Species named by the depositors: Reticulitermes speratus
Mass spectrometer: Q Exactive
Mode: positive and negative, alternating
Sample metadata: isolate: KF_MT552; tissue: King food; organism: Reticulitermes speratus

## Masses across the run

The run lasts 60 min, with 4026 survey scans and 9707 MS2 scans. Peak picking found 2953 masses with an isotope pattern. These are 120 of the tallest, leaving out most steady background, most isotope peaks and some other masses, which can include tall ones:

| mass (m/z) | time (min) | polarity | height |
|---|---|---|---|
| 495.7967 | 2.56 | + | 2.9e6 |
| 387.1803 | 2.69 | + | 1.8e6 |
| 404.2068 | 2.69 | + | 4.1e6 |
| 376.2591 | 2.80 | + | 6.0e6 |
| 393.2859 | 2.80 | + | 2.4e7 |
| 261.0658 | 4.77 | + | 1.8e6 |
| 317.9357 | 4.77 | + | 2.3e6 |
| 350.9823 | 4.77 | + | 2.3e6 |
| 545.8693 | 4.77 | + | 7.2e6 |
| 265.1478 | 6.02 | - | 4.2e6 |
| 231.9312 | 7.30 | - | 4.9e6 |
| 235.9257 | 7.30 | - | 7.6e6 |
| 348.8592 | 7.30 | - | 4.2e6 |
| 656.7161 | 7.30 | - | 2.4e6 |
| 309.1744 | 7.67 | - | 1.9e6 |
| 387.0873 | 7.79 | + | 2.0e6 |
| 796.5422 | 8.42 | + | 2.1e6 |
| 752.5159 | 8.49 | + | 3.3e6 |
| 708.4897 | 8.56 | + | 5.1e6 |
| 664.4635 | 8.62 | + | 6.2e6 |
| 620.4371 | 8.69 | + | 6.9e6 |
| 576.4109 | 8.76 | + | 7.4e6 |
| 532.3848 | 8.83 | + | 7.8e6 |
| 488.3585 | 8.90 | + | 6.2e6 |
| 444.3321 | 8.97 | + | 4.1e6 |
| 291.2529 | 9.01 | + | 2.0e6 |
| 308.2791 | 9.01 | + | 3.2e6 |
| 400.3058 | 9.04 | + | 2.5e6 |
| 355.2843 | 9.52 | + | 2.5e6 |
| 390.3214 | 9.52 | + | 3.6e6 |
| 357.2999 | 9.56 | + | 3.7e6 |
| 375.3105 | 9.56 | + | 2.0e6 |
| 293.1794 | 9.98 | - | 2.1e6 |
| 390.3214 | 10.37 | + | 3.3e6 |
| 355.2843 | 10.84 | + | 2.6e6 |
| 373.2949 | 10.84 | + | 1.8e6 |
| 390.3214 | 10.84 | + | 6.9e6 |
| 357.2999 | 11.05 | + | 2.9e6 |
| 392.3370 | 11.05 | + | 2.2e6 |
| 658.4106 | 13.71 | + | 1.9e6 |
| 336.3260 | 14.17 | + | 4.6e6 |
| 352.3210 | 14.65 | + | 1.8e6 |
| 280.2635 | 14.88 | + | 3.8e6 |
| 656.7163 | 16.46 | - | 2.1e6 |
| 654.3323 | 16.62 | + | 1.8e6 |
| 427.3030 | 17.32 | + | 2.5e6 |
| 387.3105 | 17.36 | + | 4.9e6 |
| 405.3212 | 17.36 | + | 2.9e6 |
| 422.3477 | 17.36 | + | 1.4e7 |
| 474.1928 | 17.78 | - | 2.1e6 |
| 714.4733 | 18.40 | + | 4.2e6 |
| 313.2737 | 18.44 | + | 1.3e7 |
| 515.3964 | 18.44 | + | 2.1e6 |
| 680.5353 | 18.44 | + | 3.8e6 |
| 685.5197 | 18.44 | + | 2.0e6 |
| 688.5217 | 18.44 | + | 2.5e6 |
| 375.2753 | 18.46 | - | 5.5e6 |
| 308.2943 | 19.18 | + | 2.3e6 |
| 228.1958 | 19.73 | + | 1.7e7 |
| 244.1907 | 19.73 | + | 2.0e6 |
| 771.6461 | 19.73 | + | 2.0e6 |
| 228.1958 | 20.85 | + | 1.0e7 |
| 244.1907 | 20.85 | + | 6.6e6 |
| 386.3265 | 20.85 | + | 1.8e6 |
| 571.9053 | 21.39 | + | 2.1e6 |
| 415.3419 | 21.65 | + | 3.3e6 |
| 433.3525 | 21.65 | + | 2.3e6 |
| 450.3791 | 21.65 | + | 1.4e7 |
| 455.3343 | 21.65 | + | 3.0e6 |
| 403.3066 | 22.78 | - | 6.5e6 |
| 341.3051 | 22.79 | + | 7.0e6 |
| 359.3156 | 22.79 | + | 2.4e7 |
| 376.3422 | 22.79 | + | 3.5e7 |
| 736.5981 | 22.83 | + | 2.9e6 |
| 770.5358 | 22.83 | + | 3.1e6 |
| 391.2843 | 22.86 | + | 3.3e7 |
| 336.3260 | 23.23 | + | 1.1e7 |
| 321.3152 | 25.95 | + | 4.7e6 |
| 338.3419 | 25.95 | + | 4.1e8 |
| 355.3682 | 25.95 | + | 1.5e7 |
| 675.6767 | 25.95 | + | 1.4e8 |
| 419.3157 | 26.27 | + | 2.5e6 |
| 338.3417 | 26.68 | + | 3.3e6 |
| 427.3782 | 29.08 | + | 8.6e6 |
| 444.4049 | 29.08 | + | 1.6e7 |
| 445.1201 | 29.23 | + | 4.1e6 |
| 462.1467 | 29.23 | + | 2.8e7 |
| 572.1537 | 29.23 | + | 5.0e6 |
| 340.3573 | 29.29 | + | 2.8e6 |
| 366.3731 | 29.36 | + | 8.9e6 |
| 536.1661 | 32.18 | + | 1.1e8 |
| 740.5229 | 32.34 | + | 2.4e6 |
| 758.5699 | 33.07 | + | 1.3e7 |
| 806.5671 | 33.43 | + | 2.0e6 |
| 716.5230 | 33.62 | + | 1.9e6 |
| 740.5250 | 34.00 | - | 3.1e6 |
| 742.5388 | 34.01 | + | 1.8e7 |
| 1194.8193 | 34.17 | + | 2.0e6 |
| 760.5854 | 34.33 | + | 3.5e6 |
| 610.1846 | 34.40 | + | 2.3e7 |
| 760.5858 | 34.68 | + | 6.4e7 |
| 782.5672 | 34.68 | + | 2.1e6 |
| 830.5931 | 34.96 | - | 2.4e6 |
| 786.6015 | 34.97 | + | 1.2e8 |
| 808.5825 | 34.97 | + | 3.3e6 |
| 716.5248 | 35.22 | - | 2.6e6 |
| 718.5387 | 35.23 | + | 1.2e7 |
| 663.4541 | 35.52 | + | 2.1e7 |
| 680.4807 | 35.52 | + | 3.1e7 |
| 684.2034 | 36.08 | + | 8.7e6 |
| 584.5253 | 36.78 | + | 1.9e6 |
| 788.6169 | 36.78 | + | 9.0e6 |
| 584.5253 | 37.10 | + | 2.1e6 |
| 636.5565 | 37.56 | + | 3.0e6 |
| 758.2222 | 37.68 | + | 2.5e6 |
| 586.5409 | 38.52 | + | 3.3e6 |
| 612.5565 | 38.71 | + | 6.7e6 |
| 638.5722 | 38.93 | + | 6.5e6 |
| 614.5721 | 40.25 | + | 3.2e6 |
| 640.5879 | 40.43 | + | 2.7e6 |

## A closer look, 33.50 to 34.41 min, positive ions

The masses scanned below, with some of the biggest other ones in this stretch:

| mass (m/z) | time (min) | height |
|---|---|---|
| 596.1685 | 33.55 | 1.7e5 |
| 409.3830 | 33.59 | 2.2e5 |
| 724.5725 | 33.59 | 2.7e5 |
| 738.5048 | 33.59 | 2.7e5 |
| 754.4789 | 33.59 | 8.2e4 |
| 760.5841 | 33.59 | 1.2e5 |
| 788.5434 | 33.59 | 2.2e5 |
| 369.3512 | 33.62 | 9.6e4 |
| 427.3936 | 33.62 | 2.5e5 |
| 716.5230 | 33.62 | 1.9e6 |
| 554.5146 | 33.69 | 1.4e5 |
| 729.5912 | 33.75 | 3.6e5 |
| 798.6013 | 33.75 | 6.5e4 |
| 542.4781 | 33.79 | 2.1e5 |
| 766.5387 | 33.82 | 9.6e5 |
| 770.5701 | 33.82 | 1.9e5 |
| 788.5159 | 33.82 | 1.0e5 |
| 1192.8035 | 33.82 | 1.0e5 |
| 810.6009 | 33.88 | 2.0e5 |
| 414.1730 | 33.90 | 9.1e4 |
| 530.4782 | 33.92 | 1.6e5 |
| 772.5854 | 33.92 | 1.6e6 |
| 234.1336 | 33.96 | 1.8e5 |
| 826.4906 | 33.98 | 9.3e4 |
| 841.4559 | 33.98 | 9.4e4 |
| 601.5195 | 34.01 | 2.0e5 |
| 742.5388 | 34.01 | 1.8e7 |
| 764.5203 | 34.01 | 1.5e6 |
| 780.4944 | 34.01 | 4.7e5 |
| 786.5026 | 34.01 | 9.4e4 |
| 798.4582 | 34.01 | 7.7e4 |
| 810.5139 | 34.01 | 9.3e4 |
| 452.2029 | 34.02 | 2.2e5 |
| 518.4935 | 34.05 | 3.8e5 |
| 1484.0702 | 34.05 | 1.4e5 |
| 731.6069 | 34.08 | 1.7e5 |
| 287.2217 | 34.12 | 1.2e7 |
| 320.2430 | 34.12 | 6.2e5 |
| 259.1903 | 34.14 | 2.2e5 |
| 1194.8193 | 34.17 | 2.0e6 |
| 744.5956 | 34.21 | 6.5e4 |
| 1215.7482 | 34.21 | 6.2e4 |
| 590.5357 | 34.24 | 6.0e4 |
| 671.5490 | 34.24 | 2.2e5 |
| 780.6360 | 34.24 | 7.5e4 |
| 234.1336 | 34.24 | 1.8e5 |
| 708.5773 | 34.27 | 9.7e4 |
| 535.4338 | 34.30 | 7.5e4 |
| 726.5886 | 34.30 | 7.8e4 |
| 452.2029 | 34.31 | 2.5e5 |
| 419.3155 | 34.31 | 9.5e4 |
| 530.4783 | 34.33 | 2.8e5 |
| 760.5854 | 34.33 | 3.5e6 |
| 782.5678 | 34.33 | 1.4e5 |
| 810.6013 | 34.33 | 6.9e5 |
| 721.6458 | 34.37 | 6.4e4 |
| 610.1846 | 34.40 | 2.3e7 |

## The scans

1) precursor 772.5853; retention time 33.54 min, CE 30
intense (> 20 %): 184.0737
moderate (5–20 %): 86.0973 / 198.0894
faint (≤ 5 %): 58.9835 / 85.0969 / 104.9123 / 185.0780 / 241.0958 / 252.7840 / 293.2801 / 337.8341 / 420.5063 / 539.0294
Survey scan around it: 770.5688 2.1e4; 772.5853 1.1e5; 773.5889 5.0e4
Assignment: The ion is C43H83NO8P+. Likely class: Glycerophospholipids.
Assigned peaks: 86.0973 C5H12N+; 184.0737 C5H15NO4P+; 198.0894 C6H17NO4P+

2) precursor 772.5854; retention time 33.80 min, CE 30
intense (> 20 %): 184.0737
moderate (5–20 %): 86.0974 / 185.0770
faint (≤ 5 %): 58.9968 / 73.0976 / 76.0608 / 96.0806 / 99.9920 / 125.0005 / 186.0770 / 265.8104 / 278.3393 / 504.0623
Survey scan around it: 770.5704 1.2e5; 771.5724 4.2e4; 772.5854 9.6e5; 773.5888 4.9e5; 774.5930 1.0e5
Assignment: The ion is C43H83NO8P+. Likely class: Glycerophospholipids.
Assigned peaks: 86.0974 C5H12N+; 125.0005 C2H6O4P+; 184.0737 C5H15NO4P+

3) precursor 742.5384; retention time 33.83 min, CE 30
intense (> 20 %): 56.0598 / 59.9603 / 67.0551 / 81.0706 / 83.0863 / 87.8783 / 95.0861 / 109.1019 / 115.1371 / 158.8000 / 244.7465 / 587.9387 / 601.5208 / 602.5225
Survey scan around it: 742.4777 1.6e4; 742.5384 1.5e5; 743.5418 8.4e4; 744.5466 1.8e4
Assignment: Fragments are those of a phosphatidylethanolamine. Mass fits PE 36:3, C41H76NO8P, as [M+H]+.
Assigned peaks: 67.0551 C5H7+; 81.0706 C6H9+; 83.0863 C6H11+; 95.0861 C7H11+; 109.1019 C8H13+; 601.5208 C39H69O4+ (loss of C2H8NO4P)

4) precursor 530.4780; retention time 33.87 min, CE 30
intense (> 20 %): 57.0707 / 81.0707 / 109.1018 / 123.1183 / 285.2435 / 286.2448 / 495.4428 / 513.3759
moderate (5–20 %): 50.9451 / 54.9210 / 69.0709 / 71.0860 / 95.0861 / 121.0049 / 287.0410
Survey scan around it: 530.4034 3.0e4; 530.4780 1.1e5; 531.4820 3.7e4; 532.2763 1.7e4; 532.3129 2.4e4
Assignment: DG 14:0_14:0, C31H60O5, [M+NH4]+; diacylglycerol by its class-specific fragments.
Assigned peaks: 57.0707 C4H9+; 69.0709 C5H9+; 71.0860 C5H11+; 81.0707 C6H9+; 95.0861 C7H11+; 109.1018 C8H13+; 285.2435 C17H33O3+; 495.4428 C31H59O4+ (loss of H2O + NH3)

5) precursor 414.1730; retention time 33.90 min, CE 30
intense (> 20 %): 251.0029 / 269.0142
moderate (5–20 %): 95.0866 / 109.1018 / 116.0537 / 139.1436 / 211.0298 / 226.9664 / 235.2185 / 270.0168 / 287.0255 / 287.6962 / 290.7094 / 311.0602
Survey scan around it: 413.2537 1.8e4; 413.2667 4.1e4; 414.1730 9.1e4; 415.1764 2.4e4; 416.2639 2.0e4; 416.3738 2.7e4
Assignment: Likely iron adduct ion: FeC16H38O6S+. This scan alone may not settle the call.

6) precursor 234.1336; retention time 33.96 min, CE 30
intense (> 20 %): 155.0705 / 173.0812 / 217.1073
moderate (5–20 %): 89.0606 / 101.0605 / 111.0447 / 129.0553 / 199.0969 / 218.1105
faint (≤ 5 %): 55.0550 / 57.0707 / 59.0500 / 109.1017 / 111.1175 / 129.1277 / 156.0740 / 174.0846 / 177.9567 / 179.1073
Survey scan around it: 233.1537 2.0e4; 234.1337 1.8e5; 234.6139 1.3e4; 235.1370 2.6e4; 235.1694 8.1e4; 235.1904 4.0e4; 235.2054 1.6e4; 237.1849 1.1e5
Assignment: The ion is C10H20NO5+.
Assigned peaks: 57.0707 C4H9+ (loss of C6H11NO5); 89.0606 C4H9O2+ (loss of C6H11NO3); 101.0605 C5H9O2+ (loss of C5H11NO3); 111.0447 C6H7O2+; 129.0553 C6H9O3+ (loss of C4H11NO2); 155.0705 C8H11O3+; 173.0812 C8H13O4+ (loss of C2H7NO); 199.0969 C10H15O4+ (loss of H2O + NH3); 217.1073 C10H17O5+ (loss of NH3)

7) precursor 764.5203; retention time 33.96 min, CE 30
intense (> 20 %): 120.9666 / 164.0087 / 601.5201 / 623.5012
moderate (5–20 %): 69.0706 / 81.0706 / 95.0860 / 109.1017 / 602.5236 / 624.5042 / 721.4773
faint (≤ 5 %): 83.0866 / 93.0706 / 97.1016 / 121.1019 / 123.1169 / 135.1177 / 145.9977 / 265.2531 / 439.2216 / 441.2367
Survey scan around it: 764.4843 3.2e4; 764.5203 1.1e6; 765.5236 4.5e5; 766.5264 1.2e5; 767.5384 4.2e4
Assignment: Elutes with scan 3, and together they fit one molecule, C41H76NO8P, as [M+H]+ there and [M+Na]+ here. The ion is then C41H76NNaO8P+.
Assigned peaks: 69.0706 C5H9+; 81.0706 C6H9+; 95.0860 C7H11+; 109.1017 C8H13+; 164.0087 C2H8NNaO4P+; 265.2531 C18H33O+; 623.5012 C39H68NaO4+ (loss of C2H8NO4P)

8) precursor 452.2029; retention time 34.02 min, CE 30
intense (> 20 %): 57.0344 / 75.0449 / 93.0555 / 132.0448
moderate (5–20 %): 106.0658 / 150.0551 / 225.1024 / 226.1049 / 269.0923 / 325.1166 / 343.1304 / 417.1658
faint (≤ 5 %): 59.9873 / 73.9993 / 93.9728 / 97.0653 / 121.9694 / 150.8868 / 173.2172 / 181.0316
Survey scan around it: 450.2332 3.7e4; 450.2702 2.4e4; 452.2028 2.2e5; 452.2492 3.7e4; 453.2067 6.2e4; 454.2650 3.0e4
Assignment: C21H30N3O8+; most likely C21H26N2O8 as [M+NH4]+. No structure assigned. Likely class: Benzene and substituted derivatives.
Candidates for C21H26N2O8 [M+NH4]+, with the chance of each: O=C(Nc1ccc(Cc2ccc(NC(=O)OCC(O)CO)cc2)cc1)OCC(O)CO (in silico) (0.21); O=C(Nc1ccc(Cc2ccc(NC(=O)OC(CO)CO)cc2)cc1)OC(CO)CO (0.06); not listed (0.73)
Assigned peaks: 57.0344 C3H5O+; 75.0449 C3H7O2+; 93.0555 C3H9O3+; 97.0653 C6H9O+; 106.0658 C7H8N+; 132.0448 C8H6NO+; 150.0551 C8H8NO2+; 225.1024 C14H13N2O+; 226.1049 C6H16N3O6+; 343.1304 C18H19N2O5+; 417.1658 C21H25N2O7+ (loss of H2O + NH3)

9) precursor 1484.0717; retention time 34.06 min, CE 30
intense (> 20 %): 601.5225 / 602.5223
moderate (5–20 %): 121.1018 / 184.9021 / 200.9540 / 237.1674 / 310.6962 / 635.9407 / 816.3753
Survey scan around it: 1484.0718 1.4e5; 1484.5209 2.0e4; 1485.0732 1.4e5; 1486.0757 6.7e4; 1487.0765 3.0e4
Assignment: This mass peaks at the same time as that of scan 3, and together they fit one molecule, C41H76NO8P, as [M+H]+ there and [2M+H]+ here. So this ion is probably C82H153N2O16P2+.

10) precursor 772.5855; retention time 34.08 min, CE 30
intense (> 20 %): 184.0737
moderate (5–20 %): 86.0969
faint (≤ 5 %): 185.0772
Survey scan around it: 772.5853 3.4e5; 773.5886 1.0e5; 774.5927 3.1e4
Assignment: The ion is C43H83NO8P+. Likely class: Glycerophospholipids.
Assigned peaks: 86.0969 C5H12N+; 184.0737 C5H15NO4P+

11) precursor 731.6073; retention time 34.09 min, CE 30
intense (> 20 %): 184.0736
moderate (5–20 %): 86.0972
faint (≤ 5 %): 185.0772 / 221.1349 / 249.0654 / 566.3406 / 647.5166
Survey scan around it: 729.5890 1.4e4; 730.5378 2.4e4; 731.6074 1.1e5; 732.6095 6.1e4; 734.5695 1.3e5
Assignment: Fragments are those of a sphingomyelin. Mass fits SM 36:1;O2, C41H83N2O6P, as [M+H]+.
Assigned peaks: 86.0972 C5H12N+; 184.0736 C5H15NO4P+

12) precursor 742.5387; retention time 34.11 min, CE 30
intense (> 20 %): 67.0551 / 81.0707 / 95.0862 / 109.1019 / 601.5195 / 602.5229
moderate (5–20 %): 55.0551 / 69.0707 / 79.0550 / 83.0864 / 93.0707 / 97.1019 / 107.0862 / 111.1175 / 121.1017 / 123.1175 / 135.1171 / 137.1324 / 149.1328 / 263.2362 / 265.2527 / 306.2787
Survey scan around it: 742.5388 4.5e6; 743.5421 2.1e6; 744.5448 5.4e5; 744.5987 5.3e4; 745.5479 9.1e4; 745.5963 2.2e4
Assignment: phosphatidylethanolamine; PE 36:3; C41H76NO8P; [M+H]+.
Assigned peaks: 55.0551 C4H7+; 67.0551 C5H7+; 69.0707 C5H9+; 79.0550 C6H7+; 81.0707 C6H9+; 83.0864 C6H11+; 93.0707 C7H9+; 95.0862 C7H11+; 97.1019 C7H13+; 107.0862 C8H11+; 109.1019 C8H13+; 111.1175 C8H15+; 121.1017 C9H13+; 123.1175 C9H15+; 135.1171 C10H15+; 137.1324 C10H17+; 149.1328 C11H17+; 265.2527 C18H33O+; 601.5195 C39H69O4+ (loss of C2H8NO4P)

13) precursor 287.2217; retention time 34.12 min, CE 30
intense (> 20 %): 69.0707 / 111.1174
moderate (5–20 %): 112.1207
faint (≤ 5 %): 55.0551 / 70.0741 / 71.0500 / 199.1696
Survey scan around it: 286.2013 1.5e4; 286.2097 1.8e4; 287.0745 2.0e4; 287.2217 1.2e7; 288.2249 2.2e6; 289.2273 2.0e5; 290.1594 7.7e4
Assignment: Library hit: 2,2,4-Trimethyl-1,3-pentadienol diisobutyrate; C16H30O4; [M+H]+; CC(C)C(=O)OCC(C)(C)C(OC(=O)C(C)C)C(C)C.
Assigned peaks: 55.0551 C4H7+; 69.0707 C5H9+; 71.0500 C4H7O+; 111.1174 C8H15+ (loss of C8H16O4)

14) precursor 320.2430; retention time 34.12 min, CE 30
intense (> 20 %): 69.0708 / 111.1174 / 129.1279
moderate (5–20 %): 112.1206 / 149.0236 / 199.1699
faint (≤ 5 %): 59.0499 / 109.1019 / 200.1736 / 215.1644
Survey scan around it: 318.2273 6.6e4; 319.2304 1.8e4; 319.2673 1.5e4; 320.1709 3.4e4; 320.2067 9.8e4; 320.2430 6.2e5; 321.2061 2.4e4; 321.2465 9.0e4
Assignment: C16H34NO5+; most likely C16H30O5 as [M+NH4]+. No structure assigned.
Assigned peaks: 69.0708 C5H9+; 111.1174 C8H15+; 129.1279 C8H17O+ (loss of C8H17NO4); 199.1699 C12H23O2+ (loss of C4H11NO3)

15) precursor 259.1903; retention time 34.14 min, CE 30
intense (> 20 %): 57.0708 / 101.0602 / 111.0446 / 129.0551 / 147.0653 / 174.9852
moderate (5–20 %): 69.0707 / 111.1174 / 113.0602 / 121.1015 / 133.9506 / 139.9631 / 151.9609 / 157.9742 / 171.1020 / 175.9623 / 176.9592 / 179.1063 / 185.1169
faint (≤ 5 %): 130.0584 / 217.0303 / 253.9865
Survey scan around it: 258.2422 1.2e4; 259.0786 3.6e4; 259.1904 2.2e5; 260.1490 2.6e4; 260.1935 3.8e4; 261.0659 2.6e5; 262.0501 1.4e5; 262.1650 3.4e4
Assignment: C14H27O4+; most likely C14H26O4 as [M+H]+. No structure assigned. Likely class: Fatty Acyls.
Candidates for C14H26O4 [M+H]+, with the chance of each: Diisobutyl adipate, CC(C)COC(=O)CCCCC(=O)OCC(C)C (0.49); dibutyladipate, CCCCOC(=O)CCCCC(=O)OCCCC (0.13); not listed (0.38)
Assigned peaks: 57.0708 C4H9+; 69.0707 C5H9+ (loss of C9H18O4); 101.0602 C5H9O2+ (loss of C9H18O2); 111.0446 C6H7O2+; 111.1174 C8H15+ (loss of C6H12O4); 113.0602 C6H9O2+ (loss of C8H18O2); 121.1015 C9H13+; 129.0551 C6H9O3+ (loss of C8H18O); 147.0653 C6H11O4+ (loss of C8H16); 171.1020 C9H15O3+ (loss of C5H12O); 179.1063 C11H15O2+; 185.1169 C10H17O3+ (loss of C4H10O)

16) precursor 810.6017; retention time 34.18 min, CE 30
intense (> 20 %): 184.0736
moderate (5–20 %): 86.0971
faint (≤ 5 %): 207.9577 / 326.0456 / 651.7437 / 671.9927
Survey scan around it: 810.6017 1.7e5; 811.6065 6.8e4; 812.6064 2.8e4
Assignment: Lipid: PC 38:4 (C46H84NO8P, [M+H]+).
Assigned peaks: 86.0971 C5H12N+; 184.0736 C5H15NO4P+

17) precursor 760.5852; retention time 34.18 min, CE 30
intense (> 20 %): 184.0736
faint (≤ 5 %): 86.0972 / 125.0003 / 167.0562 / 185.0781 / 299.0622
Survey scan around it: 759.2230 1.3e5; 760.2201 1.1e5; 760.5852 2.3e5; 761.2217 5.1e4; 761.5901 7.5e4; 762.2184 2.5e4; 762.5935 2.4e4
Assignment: Level 3: PC 34:1 | C42H82NO8P | [M+H]+.
Assigned peaks: 86.0972 C5H12N+; 184.0736 C5H15NO4P+

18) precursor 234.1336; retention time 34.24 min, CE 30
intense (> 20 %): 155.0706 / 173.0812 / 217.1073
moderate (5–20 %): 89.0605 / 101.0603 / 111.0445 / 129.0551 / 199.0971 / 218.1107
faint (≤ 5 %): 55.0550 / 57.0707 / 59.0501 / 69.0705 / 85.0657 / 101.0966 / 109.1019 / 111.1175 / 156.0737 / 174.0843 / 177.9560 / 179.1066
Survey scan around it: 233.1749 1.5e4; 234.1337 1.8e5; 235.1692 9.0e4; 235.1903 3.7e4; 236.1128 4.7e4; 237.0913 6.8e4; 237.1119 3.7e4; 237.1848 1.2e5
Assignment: The ion is C10H20NO5+.
Assigned peaks: 89.0605 C4H9O2+ (loss of C6H11NO3); 101.0603 C5H9O2+ (loss of C5H11NO3); 111.0445 C6H7O2+; 129.0551 C6H9O3+ (loss of C4H11NO2); 155.0706 C8H11O3+; 173.0812 C8H13O4+ (loss of C2H7NO); 199.0971 C10H15O4+ (loss of H2O + NH3); 217.1073 C10H17O5+ (loss of NH3)

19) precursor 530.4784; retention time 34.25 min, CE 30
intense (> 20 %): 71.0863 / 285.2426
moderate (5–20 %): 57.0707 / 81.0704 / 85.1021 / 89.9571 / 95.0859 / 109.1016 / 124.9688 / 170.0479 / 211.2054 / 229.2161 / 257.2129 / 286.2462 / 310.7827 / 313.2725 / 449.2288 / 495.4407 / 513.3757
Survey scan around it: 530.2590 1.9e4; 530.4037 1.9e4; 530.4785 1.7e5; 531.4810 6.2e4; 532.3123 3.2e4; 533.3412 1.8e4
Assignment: Fragments are those of a diacylglycerol. Mass fits DG 14:0_14:0, C31H60O5, as [M+NH4]+. Branching and the place of the chain on the backbone are not determined.
Assigned peaks: 57.0707 C4H9+; 71.0863 C5H11+; 81.0704 C6H9+; 85.1021 C6H13+; 95.0859 C7H11+; 109.1016 C8H13+; 211.2054 C14H27O+; 229.2161 C14H29O2+; 285.2426 C17H33O3+

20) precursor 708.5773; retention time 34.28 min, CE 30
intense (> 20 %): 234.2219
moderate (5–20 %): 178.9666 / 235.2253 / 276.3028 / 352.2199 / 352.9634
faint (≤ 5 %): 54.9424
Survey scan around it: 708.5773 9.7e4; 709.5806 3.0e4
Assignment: Probably HexCer 36:2;O2, C42H79NO8, as [M+H-H2O]+.
Assigned peaks: 234.2219 C16H28N+

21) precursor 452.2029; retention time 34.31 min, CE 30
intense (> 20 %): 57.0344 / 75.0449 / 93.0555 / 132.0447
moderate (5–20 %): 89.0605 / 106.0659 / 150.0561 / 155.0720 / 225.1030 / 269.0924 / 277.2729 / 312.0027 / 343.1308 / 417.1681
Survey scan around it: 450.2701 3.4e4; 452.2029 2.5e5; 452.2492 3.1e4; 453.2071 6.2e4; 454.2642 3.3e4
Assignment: C21H30N3O8+; most likely C21H26N2O8 as [M+NH4]+. No structure assigned. Likely class: Benzene and substituted derivatives.
Candidates for C21H26N2O8 [M+NH4]+, with the chance of each: O=C(Nc1ccc(Cc2ccc(NC(=O)OCC(O)CO)cc2)cc1)OCC(O)CO (in silico) (0.21); O=C(Nc1ccc(Cc2ccc(NC(=O)OC(CO)CO)cc2)cc1)OC(CO)CO (0.06); not listed (0.73)
Assigned peaks: 57.0344 C3H5O+; 75.0449 C3H7O2+; 89.0605 C4H9O2+; 93.0555 C3H9O3+; 106.0659 C7H8N+; 132.0447 C8H6NO+; 150.0561 C8H8NO2+; 225.1030 C14H13N2O+; 343.1308 C18H19N2O5+

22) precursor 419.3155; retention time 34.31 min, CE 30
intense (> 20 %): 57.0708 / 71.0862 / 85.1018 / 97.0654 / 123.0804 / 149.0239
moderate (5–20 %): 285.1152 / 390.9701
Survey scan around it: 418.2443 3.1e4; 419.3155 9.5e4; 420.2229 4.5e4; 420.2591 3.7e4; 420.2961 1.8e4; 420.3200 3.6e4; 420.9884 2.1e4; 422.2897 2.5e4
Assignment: The ion is C26H43O4+. Likely class: Benzene and substituted derivatives.
Assigned peaks: 57.0708 C4H9+; 71.0862 C5H11+; 85.1018 C6H13+; 97.0654 C6H9O+; 123.0804 C8H11O+; 149.0239 C8H5O3+

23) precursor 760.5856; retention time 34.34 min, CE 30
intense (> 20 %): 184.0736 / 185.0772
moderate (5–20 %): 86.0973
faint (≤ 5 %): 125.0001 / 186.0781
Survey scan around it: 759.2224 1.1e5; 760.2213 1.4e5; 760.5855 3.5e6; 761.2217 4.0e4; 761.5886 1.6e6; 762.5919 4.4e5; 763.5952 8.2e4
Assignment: [M+H]+ of PC 34:1, C42H82NO8P (rule-based lipid annotation).
Assigned peaks: 86.0973 C5H12N+; 184.0736 C5H15NO4P+

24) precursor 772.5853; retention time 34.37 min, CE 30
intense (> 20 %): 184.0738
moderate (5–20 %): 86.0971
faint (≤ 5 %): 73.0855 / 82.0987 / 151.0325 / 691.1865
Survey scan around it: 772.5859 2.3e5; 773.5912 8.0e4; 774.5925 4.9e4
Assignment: The ion is C43H83NO8P+. Likely class: Glycerophospholipids.
Assigned peaks: 86.0971 C5H12N+; 184.0738 C5H15NO4P+

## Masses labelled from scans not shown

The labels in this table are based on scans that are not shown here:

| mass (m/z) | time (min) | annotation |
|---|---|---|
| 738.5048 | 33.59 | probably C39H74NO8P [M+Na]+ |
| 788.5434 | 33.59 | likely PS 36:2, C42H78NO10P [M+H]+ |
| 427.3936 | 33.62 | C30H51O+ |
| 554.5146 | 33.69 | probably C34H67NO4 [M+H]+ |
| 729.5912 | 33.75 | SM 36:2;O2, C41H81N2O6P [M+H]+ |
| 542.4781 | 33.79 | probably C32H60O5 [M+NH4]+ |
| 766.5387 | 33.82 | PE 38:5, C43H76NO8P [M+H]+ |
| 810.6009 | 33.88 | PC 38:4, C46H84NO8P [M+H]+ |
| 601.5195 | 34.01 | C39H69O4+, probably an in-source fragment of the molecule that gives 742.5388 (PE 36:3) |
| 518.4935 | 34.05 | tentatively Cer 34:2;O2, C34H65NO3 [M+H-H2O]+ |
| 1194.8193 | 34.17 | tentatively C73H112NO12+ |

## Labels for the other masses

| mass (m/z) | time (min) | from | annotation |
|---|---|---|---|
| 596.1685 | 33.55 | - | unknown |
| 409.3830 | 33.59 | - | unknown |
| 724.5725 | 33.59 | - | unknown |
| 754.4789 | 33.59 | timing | probably [M+K]+ of the molecule that gives 738.5048 (C39H74NO8P) |
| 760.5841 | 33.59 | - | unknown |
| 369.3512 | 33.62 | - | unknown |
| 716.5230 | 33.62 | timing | probably [M+H]+ of the molecule that gives 738.5048 (C39H74NO8P) |
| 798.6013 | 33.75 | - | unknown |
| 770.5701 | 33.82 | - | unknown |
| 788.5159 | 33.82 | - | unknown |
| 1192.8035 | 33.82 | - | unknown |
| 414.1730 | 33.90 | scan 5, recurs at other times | probably an iron adduct ion (perhaps background, or a peak's tail) |
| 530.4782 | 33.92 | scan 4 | DG 14:0_14:0, C31H60O5 [M+NH4]+ |
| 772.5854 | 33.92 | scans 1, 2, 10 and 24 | C43H83NO8P+ |
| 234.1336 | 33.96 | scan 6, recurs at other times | C10H20NO5+ (perhaps background, or a peak's tail) |
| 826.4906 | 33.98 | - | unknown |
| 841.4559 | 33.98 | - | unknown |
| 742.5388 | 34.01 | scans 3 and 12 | PE 36:3, C41H76NO8P [M+H]+ |
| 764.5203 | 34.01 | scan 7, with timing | probably [M+Na]+ of the molecule that gives 742.5388 (PE 36:3) |
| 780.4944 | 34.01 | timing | probably [M+K]+ of the molecule that gives 742.5388 (PE 36:3) |
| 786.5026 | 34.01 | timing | probably [M+2Na-H]+ of the molecule that gives 742.5388 (PE 36:3) |
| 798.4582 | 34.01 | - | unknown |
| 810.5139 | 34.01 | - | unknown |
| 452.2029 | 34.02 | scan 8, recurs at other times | probably C21H26N2O8 [M+NH4]+ (perhaps background, or a peak's tail) |
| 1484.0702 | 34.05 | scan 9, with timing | probably [2M+H]+ of the molecule that gives 742.5388 (PE 36:3) |
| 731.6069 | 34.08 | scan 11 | SM 36:1;O2, C41H83N2O6P [M+H]+ |
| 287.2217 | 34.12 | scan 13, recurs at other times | putatively 2,2,4-Trimethyl-1,3-pentadienol diisobutyrate, C16H30O4 [M+H]+, usually a lab contaminant (perhaps background, or a peak's tail) |
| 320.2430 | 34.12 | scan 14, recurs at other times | probably C16H30O5 [M+NH4]+ (perhaps background, or a peak's tail) |
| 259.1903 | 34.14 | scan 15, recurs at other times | probably C14H26O4 [M+H]+ (perhaps background, or a peak's tail) |
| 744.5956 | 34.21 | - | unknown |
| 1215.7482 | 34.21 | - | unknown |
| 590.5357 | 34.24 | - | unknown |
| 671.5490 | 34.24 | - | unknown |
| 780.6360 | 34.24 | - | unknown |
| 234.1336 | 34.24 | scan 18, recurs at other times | C10H20NO5+ (perhaps background, or a peak's tail) |
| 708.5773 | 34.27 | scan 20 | likely HexCer 36:2;O2, C42H79NO8 [M+H-H2O]+ |
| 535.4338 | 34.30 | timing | probably [M+Na]+ of the molecule that gives 530.4783 (DG 14:0_14:0) |
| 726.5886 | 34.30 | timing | probably [M+H]+ of the molecule that gives 708.5773 (likely HexCer 36:2;O2) |
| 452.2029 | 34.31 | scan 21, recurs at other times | probably C21H26N2O8 [M+NH4]+ (perhaps background, or a peak's tail) |
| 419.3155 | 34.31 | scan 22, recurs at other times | C26H43O4+ (perhaps background, or a peak's tail) |
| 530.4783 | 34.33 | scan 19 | DG 14:0_14:0, C31H60O5 [M+NH4]+ |
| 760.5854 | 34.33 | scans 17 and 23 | PC 34:1, C42H82NO8P [M+H]+ |
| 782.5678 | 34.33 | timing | probably [M+Na]+ of the molecule that gives 760.5854 (PC 34:1) |
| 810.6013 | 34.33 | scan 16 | PC 38:4, C46H84NO8P [M+H]+ |
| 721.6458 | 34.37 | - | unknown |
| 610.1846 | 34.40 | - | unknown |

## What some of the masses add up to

- At 33.59 min, 3 masses probably come from one molecule, C39H74NO8P: 738.5048 [M+Na]+, 716.5230 [M+H]+ and 754.4789 [M+K]+.
- At 34.01 min, 6 masses probably come from one molecule, PE 36:3 (C41H76NO8P): 742.5388 [M+H]+, 764.5203 [M+Na]+, 780.4944 [M+K]+, 786.5026 [M+2Na-H]+, 1484.0702 [2M+H]+ and 601.5195 fragment.
- At 34.27 min, 2 masses probably come from one molecule, likely HexCer 36:2;O2 (C42H79NO8): 708.5773 [M+H-H2O]+ and 726.5886 [M+H]+.
- At 34.33 min, 2 masses probably come from one molecule, PC 34:1 (C42H82NO8P): 760.5854 [M+H]+ and 782.5678 [M+Na]+.
- At 34.33 min, 2 masses probably come from one molecule, DG 14:0_14:0 (C31H60O5): 530.4783 [M+NH4]+ and 535.4338 [M+Na]+.